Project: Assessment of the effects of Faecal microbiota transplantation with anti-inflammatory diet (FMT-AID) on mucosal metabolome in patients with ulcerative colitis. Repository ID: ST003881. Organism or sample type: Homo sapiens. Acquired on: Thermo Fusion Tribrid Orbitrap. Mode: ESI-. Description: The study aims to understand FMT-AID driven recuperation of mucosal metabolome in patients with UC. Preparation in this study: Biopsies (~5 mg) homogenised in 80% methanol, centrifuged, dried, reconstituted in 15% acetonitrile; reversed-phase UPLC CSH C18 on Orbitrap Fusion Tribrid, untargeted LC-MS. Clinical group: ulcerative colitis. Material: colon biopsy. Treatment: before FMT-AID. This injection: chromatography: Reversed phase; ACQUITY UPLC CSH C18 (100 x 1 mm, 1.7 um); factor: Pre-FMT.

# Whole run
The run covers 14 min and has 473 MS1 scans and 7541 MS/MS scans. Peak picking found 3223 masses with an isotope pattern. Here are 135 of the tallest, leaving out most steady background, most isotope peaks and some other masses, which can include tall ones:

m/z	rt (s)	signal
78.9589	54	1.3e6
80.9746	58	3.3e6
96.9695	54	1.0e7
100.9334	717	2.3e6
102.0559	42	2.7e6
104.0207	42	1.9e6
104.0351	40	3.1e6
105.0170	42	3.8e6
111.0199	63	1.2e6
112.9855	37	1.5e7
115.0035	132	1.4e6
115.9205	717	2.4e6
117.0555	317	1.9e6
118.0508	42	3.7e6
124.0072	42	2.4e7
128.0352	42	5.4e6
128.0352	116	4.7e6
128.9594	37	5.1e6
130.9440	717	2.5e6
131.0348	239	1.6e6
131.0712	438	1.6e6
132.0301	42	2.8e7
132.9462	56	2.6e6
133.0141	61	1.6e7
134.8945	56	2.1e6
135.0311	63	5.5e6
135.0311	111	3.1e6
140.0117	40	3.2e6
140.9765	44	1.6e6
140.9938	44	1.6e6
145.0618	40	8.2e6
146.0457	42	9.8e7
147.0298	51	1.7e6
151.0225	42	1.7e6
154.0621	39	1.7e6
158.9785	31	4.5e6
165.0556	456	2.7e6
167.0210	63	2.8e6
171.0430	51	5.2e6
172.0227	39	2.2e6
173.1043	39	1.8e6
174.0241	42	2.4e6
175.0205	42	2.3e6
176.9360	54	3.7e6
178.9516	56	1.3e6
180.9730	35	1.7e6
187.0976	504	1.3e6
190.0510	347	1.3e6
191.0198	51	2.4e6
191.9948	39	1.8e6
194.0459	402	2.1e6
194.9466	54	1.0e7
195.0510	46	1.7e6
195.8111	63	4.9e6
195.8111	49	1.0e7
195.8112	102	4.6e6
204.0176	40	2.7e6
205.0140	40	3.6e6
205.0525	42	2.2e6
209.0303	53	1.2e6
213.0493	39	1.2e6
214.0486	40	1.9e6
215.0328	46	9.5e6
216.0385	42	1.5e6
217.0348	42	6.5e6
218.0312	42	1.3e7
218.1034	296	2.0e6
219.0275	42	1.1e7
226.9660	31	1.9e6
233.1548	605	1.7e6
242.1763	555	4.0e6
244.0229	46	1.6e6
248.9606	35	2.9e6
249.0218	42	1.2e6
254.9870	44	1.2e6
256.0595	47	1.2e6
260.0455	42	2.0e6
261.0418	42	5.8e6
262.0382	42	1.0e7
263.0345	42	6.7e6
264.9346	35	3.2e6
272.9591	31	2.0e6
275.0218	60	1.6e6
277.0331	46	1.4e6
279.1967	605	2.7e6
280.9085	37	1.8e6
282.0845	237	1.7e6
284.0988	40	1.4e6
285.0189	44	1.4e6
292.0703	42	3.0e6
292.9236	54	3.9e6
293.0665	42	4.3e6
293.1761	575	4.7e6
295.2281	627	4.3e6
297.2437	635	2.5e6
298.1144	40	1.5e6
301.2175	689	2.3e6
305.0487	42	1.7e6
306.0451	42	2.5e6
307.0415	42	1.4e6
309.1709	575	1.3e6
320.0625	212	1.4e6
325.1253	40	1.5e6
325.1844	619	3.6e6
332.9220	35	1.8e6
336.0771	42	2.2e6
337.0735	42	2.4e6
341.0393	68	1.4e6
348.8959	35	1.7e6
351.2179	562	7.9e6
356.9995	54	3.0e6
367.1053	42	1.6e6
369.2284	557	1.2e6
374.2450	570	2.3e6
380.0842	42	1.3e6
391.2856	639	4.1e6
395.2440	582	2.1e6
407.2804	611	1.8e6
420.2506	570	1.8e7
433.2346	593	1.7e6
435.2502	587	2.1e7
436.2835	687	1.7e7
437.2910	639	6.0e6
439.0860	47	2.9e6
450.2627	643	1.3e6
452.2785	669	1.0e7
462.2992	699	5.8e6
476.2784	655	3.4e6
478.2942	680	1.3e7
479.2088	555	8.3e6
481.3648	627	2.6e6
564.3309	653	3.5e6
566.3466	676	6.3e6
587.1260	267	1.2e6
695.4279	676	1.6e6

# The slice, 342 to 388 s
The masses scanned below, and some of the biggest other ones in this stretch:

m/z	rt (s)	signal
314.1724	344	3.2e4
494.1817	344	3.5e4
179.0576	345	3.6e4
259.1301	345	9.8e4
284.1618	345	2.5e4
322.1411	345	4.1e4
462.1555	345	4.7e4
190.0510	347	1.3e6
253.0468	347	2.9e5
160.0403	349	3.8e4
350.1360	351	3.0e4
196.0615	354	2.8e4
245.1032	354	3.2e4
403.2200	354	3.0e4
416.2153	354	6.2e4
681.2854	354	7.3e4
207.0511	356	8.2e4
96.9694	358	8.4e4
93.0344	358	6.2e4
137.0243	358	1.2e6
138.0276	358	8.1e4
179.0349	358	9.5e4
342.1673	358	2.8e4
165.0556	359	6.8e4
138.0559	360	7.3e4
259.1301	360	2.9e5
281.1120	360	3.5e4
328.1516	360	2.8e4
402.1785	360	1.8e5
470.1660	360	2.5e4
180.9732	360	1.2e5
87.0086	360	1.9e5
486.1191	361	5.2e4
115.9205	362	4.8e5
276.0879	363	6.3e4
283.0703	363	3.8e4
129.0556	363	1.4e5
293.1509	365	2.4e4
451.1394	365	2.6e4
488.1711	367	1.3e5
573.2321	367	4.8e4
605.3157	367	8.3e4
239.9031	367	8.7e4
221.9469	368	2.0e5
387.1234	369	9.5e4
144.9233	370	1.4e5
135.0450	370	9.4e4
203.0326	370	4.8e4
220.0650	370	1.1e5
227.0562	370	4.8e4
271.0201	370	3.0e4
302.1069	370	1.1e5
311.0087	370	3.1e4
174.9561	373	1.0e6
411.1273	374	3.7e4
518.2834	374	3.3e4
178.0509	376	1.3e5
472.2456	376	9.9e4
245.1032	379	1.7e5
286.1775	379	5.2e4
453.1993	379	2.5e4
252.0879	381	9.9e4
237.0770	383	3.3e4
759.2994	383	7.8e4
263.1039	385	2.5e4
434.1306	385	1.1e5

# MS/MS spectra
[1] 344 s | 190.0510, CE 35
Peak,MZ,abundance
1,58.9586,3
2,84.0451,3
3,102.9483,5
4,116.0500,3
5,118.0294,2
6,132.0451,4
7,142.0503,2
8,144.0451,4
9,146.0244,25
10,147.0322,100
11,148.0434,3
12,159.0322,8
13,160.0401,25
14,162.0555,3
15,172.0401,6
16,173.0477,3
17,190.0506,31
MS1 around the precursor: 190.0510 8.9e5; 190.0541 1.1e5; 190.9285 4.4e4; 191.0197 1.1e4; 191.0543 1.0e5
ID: Composition C10H8NO3-; not identified further.
Assigned peaks:
  190.0506 C10H8NO3- precursor
  172.0401 C10H6NO2- (loss of H2O)
  160.0401 C9H6NO2- (loss of CH2O)
  147.0322 C8H5NO2-•
  144.0451 C9H6NO- (loss of CH2O2)
  132.0451 C8H6NO- (loss of C2H2O2)

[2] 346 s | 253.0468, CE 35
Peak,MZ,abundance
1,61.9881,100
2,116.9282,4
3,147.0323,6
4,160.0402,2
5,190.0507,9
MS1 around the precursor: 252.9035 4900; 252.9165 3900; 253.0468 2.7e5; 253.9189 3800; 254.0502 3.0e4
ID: Composition C10H9N2O6-; not identified further.

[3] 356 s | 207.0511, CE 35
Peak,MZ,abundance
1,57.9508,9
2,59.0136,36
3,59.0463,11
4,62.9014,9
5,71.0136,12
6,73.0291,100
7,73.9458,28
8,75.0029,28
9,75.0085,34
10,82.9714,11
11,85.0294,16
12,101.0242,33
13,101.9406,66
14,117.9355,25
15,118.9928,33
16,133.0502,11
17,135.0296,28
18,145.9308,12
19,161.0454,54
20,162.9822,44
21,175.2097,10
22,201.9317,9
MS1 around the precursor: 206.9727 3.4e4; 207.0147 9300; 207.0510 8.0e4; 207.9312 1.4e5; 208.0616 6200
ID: Composition C7H11O7-; not identified further.
Assigned peaks:
  161.0454 C6H9O5- (loss of CH2O2)
  135.0296 C4H7O5- (loss of C3H4O2)
  133.0502 C5H9O4- (loss of C2H2O3)
  101.0242 C4H5O3- (loss of C3H6O4)
  85.0294 C4H5O2- (loss of C3H6O5)
  75.0085 C2H3O3- (loss of C5H8O4)
  73.0291 C3H5O2- (loss of C4H6O5)
  71.0136 C3H3O2- (loss of C4H8O5)
  59.0136 C2H3O2- (loss of C5H8O5)

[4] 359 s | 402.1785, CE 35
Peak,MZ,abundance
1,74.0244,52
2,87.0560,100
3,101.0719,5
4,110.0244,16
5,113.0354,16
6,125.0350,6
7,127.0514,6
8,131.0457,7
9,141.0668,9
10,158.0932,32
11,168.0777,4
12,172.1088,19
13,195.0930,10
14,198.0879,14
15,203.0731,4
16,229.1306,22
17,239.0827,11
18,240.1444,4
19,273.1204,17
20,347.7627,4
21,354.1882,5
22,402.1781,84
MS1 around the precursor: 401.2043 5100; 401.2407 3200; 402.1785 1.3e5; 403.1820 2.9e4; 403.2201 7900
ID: Likely formula C19H25N5O5 ([M-H]-, ion C19H24N5O5-). Likely class: Polypeptides.
Assigned peaks:
  402.1781 C19H24N5O5- precursor
  273.1204 C10H17N4O5- (loss of C9H7N)
  239.0827 C14H11N2O2- (loss of C5H13N3O3)
  229.1306 C9H17N4O3- (loss of C10H7NO2)
  198.0879 C8H12N3O3-
  195.0930 C13H11N2-
  172.1088 C7H14N3O2-
  168.0777 C7H10N3O2-
  158.0932 C6H12N3O2-
  141.0668 C6H9N2O2-
  131.0457 C4H7N2O3-
  127.0514 C5H7N2O2-
  125.0350 C5H5N2O2-
  113.0354 C4H5N2O2-
  110.0244 C5H4NO2-
  101.0719 C4H9N2O-
  87.0560 C3H7N2O-
  74.0244 C2H4NO2-
Candidates for C19H25N5O5 [M-H]-, with the chance of each:
  CC(N)C(=O)NC(C)C(=O)NC(Cc1c[nH]c2ccccc12)C(=O)NCC(=O)O (in silico) (0.22)
  other (0.78)

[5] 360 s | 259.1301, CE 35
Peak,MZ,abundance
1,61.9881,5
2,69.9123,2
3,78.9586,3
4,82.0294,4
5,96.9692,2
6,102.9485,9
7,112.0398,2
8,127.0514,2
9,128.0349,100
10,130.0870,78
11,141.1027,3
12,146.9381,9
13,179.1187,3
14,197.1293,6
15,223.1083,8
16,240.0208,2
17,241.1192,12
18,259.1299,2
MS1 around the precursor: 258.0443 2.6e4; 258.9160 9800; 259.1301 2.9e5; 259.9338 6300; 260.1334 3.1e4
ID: Composition C11H19N2O5-; not identified further. Likely class: Carboxylic acids and derivatives.
Assigned peaks:
  259.1299 C11H19N2O5- precursor
  241.1192 C11H17N2O4- (loss of H2O)
  223.1083 C11H15N2O3- (loss of 2 H2O)
  197.1293 C10H17N2O2- (loss of CH2O3)
  130.0870 C6H12NO2- (loss of C5H7NO3)
  128.0349 C5H6NO3- (loss of C6H13NO2)

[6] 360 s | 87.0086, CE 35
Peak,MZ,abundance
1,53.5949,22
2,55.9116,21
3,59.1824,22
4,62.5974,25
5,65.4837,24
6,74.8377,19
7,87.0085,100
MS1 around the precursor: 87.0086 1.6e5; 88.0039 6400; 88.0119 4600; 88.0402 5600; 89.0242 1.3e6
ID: Composition C3H3O3-; not identified further. Possibly formed in the source. Much of the strong signal is not assigned to this ion.

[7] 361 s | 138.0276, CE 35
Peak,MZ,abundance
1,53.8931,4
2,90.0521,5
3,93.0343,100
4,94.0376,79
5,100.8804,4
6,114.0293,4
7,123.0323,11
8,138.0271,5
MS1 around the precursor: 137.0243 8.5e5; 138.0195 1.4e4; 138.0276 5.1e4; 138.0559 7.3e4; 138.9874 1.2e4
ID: Likely formula C7H6O3 ([M-H]-, ion C7H5O3-). What was isolated is the M+1 isotope of that ion. The spectrum may be mixed.

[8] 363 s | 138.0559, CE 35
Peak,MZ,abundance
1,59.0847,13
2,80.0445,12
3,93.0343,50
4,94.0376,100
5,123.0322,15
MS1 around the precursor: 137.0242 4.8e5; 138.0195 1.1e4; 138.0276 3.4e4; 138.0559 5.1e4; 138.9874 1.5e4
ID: Likely formula C7H9NO2 ([M-H]-, ion C7H8NO2-). Much of the strong signal is not assigned to this ion. The spectrum may be mixed.

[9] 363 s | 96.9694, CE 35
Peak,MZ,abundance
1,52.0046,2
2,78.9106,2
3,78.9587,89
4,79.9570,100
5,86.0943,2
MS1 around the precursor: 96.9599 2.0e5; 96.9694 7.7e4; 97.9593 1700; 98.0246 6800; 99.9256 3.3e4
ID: Reads as inorganic or metal-containing ion. The spectrum may be mixed.

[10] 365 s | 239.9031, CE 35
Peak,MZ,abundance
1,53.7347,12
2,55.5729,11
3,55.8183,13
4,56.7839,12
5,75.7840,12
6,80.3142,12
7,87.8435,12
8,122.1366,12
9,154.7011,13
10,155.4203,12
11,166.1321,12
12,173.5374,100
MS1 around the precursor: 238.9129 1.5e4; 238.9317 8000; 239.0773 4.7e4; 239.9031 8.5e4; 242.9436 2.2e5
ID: Probably not a sample metabolite as such: iron adduct ion, FeC3H4O7S-. A better scan would help confirm this.

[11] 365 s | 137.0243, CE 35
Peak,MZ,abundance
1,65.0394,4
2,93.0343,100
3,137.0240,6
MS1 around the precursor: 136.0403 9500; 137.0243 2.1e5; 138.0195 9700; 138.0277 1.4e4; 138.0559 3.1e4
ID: Likely formula C7H6O3 ([M-H]-, ion C7H5O3-).
Assigned peaks:
  137.0240 C7H5O3- precursor
  93.0343 C6H5O- (loss of CO2)
Candidates for C7H6O3 [M-H]-, with the chance of each:
  Salicylic acid, O=C(O)c1ccccc1O (0.41)
  4-Hydroxybenzoic acid, O=C(O)c1ccc(O)cc1 (0.10)
  3-(furan-3-yl)prop-2-enoic acid, O=C(O)C=Cc1ccoc1 (0.03)
  other (0.46)

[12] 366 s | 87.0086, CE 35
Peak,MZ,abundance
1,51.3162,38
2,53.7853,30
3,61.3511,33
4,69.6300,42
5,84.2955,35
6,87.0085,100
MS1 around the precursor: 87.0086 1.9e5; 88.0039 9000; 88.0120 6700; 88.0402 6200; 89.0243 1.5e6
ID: Composition C3H3O3-; not identified further. Possibly formed in the source. Much of the strong signal is not assigned to this ion.

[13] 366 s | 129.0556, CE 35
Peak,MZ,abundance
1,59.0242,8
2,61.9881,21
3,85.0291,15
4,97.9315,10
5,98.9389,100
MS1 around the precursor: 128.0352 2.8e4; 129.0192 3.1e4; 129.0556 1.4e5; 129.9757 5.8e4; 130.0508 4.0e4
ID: Best ion formula, uncertain: C6H9O3-. A better scan would help confirm this. Much of the strong signal is not assigned to this ion.

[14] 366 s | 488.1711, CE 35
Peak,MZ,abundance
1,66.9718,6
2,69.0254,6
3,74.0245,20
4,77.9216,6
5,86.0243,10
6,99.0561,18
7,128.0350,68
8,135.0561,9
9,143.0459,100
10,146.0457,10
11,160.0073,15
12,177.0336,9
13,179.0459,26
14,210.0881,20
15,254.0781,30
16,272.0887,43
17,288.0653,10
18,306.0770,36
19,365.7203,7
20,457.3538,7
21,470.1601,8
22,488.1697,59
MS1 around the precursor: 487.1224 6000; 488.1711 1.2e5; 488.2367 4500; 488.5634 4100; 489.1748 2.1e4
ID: Likely formula C20H31N3O9S ([M-H]-, ion C20H30N3O9S-). Likely class: Carboxylic acids and derivatives.
Assigned peaks:
  488.1697 C20H30N3O9S- precursor
  470.1601 C20H28N3O8S- (loss of H2O)
  306.0770 C18H12NO4-
  288.0653 C10H14N3O5S-
  272.0887 C10H14N3O6-
  254.0781 C10H12N3O5-
  210.0881 C9H12N3O3-
  179.0459 C8H7N2O3-
  160.0073 C5H6NO3S-
  146.0457 C5H8NO4-
  143.0459 C5H7N2O3-
  135.0561 C7H7N2O-
  128.0350 C5H6NO3-
  99.0561 C4H7N2O-
  86.0243 C3H4NO2-
  74.0245 C2H4NO2-

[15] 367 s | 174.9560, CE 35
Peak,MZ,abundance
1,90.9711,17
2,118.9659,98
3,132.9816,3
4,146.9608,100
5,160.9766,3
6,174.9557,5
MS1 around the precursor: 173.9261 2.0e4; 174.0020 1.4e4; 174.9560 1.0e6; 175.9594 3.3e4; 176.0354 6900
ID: Probably not a sample metabolite as such: calcium adduct ion, CaC3H3O6-.

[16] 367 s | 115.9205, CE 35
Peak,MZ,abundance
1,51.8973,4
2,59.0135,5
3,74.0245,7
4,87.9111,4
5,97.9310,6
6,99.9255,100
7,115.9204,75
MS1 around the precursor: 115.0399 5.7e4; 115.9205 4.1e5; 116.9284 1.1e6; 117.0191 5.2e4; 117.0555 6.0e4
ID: No confident match or formula.

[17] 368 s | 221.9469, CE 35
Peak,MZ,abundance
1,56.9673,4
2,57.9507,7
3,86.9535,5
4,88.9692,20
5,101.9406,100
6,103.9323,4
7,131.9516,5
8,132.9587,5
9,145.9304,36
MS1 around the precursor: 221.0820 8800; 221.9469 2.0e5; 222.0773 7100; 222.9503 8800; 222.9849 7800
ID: Reads as inorganic or metal-containing ion.

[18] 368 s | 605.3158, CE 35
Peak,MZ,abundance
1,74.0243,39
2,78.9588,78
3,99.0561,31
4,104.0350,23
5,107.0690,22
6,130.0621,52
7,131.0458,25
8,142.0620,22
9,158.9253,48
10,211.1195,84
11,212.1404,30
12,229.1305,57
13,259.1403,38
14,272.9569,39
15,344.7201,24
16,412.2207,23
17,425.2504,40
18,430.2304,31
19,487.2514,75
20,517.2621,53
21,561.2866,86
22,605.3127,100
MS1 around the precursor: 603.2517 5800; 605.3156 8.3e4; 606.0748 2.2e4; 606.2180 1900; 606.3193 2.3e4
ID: Losses from the precursor: C6H12O6 to 425.2504.

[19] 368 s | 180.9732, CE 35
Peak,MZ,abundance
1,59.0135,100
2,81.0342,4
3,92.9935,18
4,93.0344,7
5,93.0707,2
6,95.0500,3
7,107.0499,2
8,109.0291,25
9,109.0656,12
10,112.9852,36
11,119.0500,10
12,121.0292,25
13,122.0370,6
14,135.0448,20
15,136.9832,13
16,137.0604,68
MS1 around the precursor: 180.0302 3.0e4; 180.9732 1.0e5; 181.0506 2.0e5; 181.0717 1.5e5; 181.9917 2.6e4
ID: Best ion formula, uncertain: C3HF3NaO4-. Another ion of the same compound would help confirm this. Much of the strong signal is not assigned to this ion. The spectrum may be mixed.

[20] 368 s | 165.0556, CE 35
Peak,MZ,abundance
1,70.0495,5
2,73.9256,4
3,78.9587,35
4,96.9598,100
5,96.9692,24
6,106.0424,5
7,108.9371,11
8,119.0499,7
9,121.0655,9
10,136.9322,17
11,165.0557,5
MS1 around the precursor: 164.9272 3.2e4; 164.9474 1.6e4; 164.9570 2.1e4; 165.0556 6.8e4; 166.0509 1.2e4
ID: Composition C9H9O3-; not identified further. Much of the strong signal is not assigned to this ion. The spectrum may be mixed.

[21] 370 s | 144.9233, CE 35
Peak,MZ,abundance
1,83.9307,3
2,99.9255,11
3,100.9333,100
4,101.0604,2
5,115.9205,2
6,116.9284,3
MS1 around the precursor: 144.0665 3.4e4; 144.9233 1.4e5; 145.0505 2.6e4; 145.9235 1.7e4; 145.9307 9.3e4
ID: Reads as inorganic or metal-containing ion.

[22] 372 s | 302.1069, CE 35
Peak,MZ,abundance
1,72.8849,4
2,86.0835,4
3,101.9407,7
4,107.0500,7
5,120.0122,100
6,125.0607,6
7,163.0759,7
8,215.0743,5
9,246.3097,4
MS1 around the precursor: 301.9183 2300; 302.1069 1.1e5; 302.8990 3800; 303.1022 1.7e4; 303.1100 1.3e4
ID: Best ion formula, uncertain: C13H20NO5S-.
Assigned peaks:
  215.0743 C10H15O3S- (loss of C3H5NO2)
  163.0759 C10H11O2- (loss of C3H9NO3S)
  125.0607 C7H9O2- (loss of C6H11NO3S)
  120.0122 C3H6NO2S- (loss of C10H14O3)
  107.0500 C7H7O- (loss of C6H13NO4S)

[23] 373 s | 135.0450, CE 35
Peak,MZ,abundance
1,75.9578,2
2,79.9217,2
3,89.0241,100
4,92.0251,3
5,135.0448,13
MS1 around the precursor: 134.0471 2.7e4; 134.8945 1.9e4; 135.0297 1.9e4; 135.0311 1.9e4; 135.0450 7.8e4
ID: Best ion formula, uncertain: C8H7O2-. Much of the strong signal is not assigned to this ion.

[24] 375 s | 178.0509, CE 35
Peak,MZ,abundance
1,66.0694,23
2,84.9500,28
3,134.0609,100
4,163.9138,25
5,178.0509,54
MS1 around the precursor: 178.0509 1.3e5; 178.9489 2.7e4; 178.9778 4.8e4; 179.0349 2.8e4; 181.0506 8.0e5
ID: Likely formula C9H9NO3 ([M-H]-, ion C9H8NO3-).
Assigned peaks:
  178.0509 C9H8NO3- precursor
  134.0609 C8H8NO- (loss of CO2)
Candidates for C9H9NO3 [M-H]-, with the chance of each:
  4-Acetamidobenzoic acid, CC(=O)Nc1ccc(C(=O)O)cc1 (0.30)
  Hippuric acid, O=C(O)CNC(=O)c1ccccc1 (0.03)
  other (0.67)

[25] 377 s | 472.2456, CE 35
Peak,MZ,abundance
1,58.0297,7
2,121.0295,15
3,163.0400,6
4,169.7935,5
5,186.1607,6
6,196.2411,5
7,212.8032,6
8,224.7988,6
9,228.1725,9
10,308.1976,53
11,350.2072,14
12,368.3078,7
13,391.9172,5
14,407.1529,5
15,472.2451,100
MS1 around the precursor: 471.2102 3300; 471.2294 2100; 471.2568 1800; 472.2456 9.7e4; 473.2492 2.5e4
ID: Composition C25H34N3O6-; not identified further. Likely class: Phenols.
Assigned peaks:
  472.2451 C25H34N3O6- precursor
  350.2072 C18H28N3O4- (loss of C7H6O2)
  308.1976 C16H26N3O3- (loss of C9H8O3)
  186.1607 C9H20N3O-
  163.0400 C9H7O3-
  121.0295 C7H5O2-
  58.0297 C2H4NO-

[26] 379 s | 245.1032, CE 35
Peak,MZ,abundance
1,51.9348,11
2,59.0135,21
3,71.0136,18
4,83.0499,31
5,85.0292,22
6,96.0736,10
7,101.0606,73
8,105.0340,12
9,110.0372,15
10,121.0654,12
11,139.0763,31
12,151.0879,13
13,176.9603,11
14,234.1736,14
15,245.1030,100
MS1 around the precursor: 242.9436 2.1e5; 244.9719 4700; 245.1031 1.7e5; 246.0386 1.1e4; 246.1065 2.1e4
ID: Best ion formula, uncertain: C11H17O6-.
Assigned peaks:
  245.1030 C11H17O6- precursor
  139.0763 C8H11O2- (loss of C3H6O4)
  121.0654 C8H9O- (loss of C3H8O5)
  110.0372 C6H6O2-•
  105.0340 C7H5O-
  101.0606 C5H9O2- (loss of C6H8O4)
  85.0292 C4H5O2- (loss of C7H12O4)
  83.0499 C5H7O- (loss of C6H10O5)
  71.0136 C3H3O2- (loss of C8H14O4)
  59.0135 C2H3O2- (loss of C9H14O4)

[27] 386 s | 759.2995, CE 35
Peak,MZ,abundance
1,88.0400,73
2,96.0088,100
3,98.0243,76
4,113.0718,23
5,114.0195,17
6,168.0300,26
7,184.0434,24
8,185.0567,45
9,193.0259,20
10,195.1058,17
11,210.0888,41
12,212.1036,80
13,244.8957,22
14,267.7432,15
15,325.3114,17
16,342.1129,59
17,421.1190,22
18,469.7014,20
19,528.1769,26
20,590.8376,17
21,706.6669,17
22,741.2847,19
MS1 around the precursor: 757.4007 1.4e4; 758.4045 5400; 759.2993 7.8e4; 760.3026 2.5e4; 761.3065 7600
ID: Unassigned.

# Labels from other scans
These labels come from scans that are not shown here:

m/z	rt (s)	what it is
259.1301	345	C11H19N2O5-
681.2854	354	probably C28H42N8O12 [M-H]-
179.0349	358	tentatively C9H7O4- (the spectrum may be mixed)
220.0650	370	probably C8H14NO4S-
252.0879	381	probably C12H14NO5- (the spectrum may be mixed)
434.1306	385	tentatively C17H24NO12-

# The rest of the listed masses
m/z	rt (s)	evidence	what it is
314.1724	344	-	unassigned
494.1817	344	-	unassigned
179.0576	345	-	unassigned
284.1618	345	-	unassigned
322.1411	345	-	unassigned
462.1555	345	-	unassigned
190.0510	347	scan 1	C10H8NO3-
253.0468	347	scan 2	C10H9N2O6-
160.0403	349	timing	probably an in-source fragment of the molecule that gives 190.0510 (C10H8NO3-)
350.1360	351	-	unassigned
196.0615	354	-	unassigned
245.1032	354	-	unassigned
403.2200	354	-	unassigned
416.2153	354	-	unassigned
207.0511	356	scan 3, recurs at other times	C7H11O7- (perhaps background, or a peak's tail)
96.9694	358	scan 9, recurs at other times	probably an inorganic or metal-containing ion (perhaps background, or a peak's tail)
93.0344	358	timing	probably an in-source fragment of the molecule that gives 137.0243 (C7H6O3)
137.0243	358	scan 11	probably C7H6O3 [M-H]-
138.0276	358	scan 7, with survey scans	probably an isotope peak of 137.0243
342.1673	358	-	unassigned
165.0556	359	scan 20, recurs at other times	probably C9H9O3- (the spectrum may be mixed) (perhaps background, or a peak's tail)
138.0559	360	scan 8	probably C7H9NO2 [M-H]- (the spectrum may be mixed)
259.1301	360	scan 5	C11H19N2O5-
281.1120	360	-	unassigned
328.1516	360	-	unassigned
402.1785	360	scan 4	probably C19H25N5O5 [M-H]-
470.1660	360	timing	probably [M-H+HCOONa]- of the molecule that gives 402.1785 (C19H25N5O5)
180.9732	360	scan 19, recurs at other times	tentatively C3HF3NaO4- (the spectrum may be mixed) (perhaps background, or a peak's tail)
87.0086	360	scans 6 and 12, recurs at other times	probably C3H3O3- (the spectrum may be mixed) (perhaps background, or a peak's tail)
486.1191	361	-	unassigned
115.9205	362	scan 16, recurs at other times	unassigned (perhaps background, or a peak's tail)
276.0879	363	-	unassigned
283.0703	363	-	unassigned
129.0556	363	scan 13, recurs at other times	tentatively C6H9O3- (the spectrum may be mixed) (perhaps background, or a peak's tail)
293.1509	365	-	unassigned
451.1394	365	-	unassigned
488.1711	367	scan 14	probably C20H31N3O9S [M-H]-
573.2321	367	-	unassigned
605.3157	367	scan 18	unassigned
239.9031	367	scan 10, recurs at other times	probably an iron adduct ion (perhaps background, or a peak's tail)
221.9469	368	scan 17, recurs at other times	probably an inorganic or metal-containing ion (perhaps background, or a peak's tail)
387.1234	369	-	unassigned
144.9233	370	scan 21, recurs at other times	probably an inorganic or metal-containing ion (perhaps background, or a peak's tail)
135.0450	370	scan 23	tentatively C8H7O2- (the spectrum may be mixed)
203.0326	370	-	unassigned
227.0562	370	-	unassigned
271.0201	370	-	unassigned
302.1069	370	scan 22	tentatively C13H20NO5S-
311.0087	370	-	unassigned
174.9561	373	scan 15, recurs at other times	probably a calcium adduct ion (perhaps background, or a peak's tail)
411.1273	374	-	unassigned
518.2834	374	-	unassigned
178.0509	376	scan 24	probably C9H9NO3 [M-H]-
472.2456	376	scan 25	C25H34N3O6-
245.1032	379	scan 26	tentatively C11H17O6-
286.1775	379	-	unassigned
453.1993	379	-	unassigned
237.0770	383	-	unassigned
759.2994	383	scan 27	unassigned
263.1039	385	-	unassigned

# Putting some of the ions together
- At 358 s, 2 masses probably come from one molecule, C7H6O3: 137.0243 [M-H]- and 93.0344 fragment.
- At 360 s, 2 masses probably come from one molecule, C19H25N5O5: 402.1785 [M-H]- and 470.1660 [M-H+HCOONa]-.